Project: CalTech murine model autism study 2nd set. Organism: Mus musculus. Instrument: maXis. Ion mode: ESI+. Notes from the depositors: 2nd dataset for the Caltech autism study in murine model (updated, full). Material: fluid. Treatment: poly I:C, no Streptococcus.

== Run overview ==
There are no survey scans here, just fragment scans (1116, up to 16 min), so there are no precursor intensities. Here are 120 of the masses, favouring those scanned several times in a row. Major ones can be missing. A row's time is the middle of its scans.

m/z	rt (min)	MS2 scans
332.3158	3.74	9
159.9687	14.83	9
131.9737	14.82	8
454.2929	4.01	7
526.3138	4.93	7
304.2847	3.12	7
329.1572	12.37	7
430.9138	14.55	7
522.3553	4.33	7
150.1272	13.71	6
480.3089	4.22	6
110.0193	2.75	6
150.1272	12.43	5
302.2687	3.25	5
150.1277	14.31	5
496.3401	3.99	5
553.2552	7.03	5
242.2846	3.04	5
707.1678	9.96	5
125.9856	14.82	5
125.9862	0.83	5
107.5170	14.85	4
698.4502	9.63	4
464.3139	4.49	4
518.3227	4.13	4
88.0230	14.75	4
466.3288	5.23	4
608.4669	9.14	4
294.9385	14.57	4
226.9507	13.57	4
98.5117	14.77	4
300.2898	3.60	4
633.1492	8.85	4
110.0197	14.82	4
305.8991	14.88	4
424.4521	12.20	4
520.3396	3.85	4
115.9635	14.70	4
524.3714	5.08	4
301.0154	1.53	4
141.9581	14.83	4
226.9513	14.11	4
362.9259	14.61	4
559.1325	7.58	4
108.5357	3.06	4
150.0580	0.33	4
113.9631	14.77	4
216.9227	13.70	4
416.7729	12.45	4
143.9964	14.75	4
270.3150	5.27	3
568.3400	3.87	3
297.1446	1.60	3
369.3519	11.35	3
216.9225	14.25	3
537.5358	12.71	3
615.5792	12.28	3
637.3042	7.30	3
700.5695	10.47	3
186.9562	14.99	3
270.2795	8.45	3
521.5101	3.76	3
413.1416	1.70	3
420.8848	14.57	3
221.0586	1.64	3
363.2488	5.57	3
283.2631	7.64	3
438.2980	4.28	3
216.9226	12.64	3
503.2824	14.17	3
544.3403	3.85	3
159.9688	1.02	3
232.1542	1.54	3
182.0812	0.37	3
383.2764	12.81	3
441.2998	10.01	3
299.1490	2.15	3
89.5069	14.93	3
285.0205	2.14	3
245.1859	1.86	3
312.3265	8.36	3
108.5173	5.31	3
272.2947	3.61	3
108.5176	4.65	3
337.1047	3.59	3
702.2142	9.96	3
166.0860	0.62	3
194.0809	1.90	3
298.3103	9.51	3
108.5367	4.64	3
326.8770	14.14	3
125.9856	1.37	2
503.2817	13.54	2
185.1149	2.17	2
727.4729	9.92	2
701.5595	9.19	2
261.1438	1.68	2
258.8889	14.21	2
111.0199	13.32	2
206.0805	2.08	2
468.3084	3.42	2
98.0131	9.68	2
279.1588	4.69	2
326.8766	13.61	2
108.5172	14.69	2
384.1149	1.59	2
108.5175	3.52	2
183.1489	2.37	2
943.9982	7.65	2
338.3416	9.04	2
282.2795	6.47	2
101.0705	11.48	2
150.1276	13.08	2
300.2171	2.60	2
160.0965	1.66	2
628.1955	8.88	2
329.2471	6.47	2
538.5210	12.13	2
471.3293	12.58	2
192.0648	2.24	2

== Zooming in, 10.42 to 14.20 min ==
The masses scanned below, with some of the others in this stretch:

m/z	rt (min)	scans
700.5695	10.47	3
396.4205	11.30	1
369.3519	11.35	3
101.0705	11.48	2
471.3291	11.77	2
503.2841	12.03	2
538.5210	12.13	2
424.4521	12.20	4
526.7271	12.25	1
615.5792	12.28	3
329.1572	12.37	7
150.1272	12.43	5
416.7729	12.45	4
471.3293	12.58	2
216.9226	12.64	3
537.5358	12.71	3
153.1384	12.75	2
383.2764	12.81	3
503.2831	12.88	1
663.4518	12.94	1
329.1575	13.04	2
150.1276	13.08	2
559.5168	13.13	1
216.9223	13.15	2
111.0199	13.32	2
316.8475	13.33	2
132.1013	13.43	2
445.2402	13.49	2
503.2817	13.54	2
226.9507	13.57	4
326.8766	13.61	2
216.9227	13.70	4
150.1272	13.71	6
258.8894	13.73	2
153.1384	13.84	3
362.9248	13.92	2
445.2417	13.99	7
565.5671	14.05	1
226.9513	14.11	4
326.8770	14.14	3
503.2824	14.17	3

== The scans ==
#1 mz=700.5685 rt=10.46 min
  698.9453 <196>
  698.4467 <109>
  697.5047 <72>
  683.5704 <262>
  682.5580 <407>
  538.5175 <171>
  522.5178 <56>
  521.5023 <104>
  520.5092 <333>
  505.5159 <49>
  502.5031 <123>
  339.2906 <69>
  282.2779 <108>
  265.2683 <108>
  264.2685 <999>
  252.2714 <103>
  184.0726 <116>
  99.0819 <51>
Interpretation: Ion C40H78NO8+, likely [M+H]+ of C40H77NO8; structure open. (p = 0.92). Class: Sphingolipids.
Peak formulas, by exact mass:
- 682.5580 = C40H76NO7+ (loss of H2O)
- 538.5175 = C34H68NO3+
- 520.5092 = C34H66NO2+
- 502.5031 = C34H64NO+
- 339.2906 = C21H39O3+
- 282.2779 = C18H36NO+
- 264.2685 = C18H34N+

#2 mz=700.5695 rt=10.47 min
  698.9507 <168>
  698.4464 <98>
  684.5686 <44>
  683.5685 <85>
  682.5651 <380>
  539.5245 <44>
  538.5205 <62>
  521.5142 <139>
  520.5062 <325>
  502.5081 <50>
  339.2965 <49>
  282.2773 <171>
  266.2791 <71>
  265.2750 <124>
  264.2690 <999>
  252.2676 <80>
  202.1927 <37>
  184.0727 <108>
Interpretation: The fragments point to hexosylceramide: HexCer 18:1;O2/16:0, C40H77NO8, [M+H]+.
Peak formulas, by exact mass:
- 682.5651 = C40H76NO7+ (loss of H2O)
- 538.5205 = C34H68NO3+
- 520.5062 = C34H66NO2+
- 264.2690 = C18H34N+
- 252.2676 = C17H34N+

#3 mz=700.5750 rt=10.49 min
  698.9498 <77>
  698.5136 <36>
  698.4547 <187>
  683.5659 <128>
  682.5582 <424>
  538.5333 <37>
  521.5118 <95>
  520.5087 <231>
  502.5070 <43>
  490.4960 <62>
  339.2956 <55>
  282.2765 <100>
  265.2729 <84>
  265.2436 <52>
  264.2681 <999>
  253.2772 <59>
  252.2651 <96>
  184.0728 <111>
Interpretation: Level 3: HexCer 18:1;O2/16:0 | C40H77NO8 | [M+H]+.
Peak formulas, by exact mass:
- 682.5582 = C40H76NO7+ (loss of H2O)
- 520.5087 = C34H66NO2+
- 490.4960 = C33H64NO+
- 264.2681 = C18H34N+

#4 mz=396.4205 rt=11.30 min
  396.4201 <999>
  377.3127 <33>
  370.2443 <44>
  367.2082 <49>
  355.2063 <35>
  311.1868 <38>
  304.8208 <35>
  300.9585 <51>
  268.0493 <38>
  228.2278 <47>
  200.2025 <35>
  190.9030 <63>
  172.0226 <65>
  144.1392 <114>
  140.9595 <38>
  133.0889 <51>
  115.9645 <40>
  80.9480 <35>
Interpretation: Ion formula probably C26H54NO+.

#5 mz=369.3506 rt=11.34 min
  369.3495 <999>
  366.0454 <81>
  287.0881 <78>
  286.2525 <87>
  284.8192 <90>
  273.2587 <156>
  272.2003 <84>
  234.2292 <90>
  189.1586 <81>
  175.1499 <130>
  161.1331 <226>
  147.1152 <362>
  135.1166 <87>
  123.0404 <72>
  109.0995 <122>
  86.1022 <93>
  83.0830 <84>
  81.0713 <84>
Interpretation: Ion formula C27H45+; adduct and structure open. A better scan would help confirm this.

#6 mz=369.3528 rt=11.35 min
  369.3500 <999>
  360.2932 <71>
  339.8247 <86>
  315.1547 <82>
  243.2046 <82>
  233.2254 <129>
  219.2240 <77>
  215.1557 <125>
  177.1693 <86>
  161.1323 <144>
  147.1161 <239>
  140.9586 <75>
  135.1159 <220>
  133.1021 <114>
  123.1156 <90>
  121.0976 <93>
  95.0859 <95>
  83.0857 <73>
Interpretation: Ion formula probably C27H45+.

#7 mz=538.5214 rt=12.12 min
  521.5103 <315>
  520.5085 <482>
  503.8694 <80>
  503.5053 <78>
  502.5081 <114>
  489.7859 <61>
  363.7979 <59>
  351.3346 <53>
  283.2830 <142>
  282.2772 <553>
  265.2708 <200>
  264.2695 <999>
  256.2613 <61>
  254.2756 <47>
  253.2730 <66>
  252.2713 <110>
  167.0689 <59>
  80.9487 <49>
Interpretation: Fragments are those of a ceramide. Mass fits Cer 18:1;O2/16:0, C34H67NO3, as [M+H]+. Double-bond positions are not determined.
Peak formulas, by exact mass:
- 520.5085 = C34H66NO2+ (loss of H2O)
- 264.2695 = C18H34N+

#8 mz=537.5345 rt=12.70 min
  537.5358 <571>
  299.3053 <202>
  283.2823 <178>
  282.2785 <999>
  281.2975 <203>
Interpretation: Ion C34H69N2O2+, likely [M+H]+ of C34H68N2O2; structure open. (p = 1.00). Class: Fatty Acyls.
Structure candidates for C34H68N2O2 [M+H]+, most likely first:
- N-[2-(hexadecanoylamino)ethyl]hexadecanamide, CCCCCCCCCCCCCCCC(=O)NCCNC(=O)CCCCCCCCCCCCCCC: 59%
- none of these: 41%
Peak formulas, by exact mass:
- 537.5358 = precursor
- 299.3053 = C18H39N2O+
- 282.2785 = C18H36NO+
- 281.2975 = C18H37N2+

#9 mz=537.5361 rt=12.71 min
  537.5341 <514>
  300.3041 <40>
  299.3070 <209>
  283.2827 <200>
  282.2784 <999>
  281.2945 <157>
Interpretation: Ion C34H69N2O2+, likely [M+H]+ of C34H68N2O2; structure open. (p = 1.00). Class: Fatty Acyls.
Structure candidates for C34H68N2O2 [M+H]+, most likely first:
- N-[2-(hexadecanoylamino)ethyl]hexadecanamide, CCCCCCCCCCCCCCCC(=O)NCCNC(=O)CCCCCCCCCCCCCCC: 59%
- none of these: 41%
Peak formulas, by exact mass:
- 537.5341 = precursor
- 299.3070 = C18H39N2O+
- 282.2784 = C18H36NO+
- 281.2945 = C18H37N2+

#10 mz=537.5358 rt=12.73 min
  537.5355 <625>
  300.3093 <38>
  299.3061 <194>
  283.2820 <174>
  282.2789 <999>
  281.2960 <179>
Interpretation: Ion C34H69N2O2+, likely [M+H]+ of C34H68N2O2; structure open. (p = 1.00). Class: Fatty Acyls.
Structure candidates for C34H68N2O2 [M+H]+, most likely first:
- N-[2-(hexadecanoylamino)ethyl]hexadecanamide, CCCCCCCCCCCCCCCC(=O)NCCNC(=O)CCCCCCCCCCCCCCC: 59%
- none of these: 41%
Peak formulas, by exact mass:
- 537.5355 = precursor
- 299.3061 = C18H39N2O+
- 282.2789 = C18H36NO+
- 281.2960 = C18H37N2+

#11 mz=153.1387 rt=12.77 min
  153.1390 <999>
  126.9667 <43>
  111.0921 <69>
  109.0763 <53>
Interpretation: Ion formula C9H17N2+; adduct and structure open. (p = 0.99).
Peak formulas, by exact mass:
- 153.1390 = precursor
- 111.0921 = C6H11N2+ (loss of C3H6)
- 109.0763 = C6H9N2+ (loss of C3H8)

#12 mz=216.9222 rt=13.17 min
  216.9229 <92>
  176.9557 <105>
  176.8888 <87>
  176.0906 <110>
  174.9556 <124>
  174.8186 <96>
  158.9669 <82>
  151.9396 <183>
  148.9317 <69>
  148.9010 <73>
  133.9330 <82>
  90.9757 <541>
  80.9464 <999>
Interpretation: Probably not a sample metabolite as such: salt cluster ion, C2H2O4ClNa4+. A better scan would help confirm this. (p = 0.95)

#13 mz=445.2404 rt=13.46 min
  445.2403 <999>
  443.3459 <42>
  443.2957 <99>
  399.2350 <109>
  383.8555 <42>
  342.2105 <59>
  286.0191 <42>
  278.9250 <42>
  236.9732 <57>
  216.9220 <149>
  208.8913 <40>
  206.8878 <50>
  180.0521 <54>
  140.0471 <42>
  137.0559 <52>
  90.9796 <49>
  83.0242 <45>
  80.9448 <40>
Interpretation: Neutral losses: CH2O2 to 399.2350. No formula scored well. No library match.

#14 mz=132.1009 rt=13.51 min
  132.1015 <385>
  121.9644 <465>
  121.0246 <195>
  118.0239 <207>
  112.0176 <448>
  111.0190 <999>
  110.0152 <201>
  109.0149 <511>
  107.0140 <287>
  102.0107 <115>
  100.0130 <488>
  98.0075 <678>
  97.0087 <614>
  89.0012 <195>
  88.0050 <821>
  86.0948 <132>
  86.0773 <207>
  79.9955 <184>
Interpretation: Ion formula probably C6H14NO2+. A better scan would help confirm this. Much of the strong signal is not assigned to this ion.

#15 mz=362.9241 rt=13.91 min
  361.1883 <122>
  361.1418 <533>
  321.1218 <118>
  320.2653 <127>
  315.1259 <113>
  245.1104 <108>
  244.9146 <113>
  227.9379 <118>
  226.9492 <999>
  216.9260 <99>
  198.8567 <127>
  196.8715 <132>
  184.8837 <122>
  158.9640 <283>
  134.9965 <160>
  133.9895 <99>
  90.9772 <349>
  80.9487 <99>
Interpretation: Likely salt cluster ion. A better scan would help confirm this. (p = 0.70)

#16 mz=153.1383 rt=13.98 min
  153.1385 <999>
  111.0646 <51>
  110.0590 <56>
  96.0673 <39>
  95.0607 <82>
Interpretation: Ion formula C9H17N2+; adduct and structure open. (p = 0.98). Class: Azoles.
Peak formulas, by exact mass:
- 153.1385 = precursor
- 95.0607 = C5H7N2+ (loss of C4H10)

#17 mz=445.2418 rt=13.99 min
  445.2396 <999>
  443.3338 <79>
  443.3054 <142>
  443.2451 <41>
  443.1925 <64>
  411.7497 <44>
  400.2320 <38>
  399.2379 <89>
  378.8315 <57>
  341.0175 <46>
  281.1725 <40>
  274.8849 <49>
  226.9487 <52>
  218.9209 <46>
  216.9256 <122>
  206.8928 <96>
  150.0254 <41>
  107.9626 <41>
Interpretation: Neutral losses: CH2O2 to 399.2379. No formula scored well. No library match.

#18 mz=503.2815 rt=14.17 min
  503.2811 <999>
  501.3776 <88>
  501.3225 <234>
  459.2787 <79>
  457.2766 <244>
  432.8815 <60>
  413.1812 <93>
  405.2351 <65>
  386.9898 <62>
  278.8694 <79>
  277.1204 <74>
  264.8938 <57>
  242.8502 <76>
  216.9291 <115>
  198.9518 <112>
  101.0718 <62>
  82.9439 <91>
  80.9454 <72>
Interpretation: Neutral losses: CH2O2 to 457.2766. No formula scored well. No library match.

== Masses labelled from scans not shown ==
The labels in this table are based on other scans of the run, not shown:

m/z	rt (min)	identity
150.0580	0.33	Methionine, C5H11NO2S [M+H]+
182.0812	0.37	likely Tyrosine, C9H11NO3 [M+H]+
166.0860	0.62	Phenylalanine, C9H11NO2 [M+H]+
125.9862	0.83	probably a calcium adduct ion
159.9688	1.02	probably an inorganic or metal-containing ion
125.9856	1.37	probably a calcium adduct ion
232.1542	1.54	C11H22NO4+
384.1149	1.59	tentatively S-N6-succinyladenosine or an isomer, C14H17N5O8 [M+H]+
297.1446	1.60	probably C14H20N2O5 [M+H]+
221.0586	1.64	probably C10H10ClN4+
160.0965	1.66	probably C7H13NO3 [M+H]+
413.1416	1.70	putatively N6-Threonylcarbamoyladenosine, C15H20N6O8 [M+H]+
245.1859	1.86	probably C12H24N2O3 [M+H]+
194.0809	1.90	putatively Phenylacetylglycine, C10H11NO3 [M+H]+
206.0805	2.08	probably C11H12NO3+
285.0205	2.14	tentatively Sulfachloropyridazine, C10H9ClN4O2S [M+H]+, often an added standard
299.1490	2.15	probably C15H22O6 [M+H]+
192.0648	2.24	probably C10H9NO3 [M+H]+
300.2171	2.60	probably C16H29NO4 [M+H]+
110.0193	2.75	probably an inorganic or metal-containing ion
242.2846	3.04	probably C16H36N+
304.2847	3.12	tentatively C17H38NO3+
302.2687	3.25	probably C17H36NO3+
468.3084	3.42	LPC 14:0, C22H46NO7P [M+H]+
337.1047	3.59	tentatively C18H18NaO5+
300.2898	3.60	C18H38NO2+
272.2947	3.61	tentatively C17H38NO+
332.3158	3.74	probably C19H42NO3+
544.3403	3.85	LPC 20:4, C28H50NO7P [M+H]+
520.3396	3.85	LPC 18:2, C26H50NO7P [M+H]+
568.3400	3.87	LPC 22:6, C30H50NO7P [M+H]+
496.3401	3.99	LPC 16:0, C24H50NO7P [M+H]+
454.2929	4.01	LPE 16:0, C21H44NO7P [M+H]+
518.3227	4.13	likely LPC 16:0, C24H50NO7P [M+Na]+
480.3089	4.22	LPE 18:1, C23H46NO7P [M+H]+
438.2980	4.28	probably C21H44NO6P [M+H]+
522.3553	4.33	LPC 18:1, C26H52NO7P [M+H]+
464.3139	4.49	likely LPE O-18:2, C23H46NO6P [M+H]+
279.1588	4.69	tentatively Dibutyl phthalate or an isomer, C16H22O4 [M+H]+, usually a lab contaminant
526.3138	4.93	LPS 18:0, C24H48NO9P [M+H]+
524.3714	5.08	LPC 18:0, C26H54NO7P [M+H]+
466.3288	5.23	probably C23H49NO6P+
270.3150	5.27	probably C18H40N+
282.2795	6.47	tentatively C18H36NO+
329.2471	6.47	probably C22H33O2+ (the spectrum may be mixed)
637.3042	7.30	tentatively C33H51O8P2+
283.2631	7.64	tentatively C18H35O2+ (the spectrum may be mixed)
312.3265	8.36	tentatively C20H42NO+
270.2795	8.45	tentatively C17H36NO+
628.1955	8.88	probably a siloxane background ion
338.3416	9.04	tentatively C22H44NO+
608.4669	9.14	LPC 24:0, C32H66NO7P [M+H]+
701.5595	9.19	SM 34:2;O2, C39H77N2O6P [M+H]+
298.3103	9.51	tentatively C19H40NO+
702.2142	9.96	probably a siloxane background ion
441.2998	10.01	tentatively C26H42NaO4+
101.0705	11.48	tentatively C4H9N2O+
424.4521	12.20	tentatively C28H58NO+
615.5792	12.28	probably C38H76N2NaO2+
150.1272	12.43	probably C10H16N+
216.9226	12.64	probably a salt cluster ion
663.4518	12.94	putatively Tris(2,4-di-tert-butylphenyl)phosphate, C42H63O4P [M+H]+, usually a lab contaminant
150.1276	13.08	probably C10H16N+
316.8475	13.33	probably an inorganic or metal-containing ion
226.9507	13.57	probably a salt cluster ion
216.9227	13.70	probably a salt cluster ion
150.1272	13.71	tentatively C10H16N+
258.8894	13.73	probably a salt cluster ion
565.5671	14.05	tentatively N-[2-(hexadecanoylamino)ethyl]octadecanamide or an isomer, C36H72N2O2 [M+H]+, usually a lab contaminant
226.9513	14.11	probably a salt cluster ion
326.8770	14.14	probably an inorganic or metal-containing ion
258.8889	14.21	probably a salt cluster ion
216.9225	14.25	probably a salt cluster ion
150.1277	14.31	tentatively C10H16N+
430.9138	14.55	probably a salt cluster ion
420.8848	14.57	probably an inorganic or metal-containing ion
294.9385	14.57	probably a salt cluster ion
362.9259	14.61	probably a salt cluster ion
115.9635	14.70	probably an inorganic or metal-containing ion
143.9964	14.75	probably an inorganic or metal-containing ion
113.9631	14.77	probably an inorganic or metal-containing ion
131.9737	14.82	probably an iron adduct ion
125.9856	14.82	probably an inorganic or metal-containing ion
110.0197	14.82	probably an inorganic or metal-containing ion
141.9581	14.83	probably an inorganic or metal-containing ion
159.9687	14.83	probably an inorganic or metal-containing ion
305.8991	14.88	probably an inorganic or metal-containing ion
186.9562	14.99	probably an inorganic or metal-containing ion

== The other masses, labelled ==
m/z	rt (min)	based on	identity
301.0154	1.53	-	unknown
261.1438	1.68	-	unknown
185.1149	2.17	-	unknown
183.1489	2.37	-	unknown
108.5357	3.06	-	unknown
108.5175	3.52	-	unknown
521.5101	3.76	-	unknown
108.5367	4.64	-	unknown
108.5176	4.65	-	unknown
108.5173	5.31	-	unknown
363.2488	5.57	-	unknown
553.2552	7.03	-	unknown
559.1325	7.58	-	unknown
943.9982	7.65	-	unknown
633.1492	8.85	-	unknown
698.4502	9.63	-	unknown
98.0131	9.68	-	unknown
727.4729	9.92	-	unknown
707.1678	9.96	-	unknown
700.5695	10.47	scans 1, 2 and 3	HexCer 18:1;O2/16:0, C40H77NO8 [M+H]+
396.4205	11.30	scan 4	tentatively C26H54NO+
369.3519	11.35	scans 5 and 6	probably C27H45+
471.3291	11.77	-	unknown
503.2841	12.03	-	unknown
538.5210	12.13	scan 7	Cer 18:1;O2/16:0, C34H67NO3 [M+H]+
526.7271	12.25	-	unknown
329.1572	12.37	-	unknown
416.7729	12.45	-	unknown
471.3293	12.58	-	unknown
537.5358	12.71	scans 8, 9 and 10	probably C34H68N2O2 [M+H]+
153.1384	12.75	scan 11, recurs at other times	C9H17N2+ (perhaps background, or a peak's tail)
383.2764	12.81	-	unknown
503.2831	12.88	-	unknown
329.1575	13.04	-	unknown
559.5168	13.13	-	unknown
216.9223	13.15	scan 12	probably a salt cluster ion
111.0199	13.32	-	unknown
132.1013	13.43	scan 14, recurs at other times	tentatively C6H14NO2+ (the spectrum may be mixed) (perhaps background, or a peak's tail)
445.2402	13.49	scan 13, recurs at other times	unknown (perhaps background, or a peak's tail)
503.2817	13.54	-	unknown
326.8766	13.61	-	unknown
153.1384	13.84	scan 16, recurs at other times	C9H17N2+ (perhaps background, or a peak's tail)
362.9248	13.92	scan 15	probably a salt cluster ion
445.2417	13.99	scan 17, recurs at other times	unknown (perhaps background, or a peak's tail)
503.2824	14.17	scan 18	unknown
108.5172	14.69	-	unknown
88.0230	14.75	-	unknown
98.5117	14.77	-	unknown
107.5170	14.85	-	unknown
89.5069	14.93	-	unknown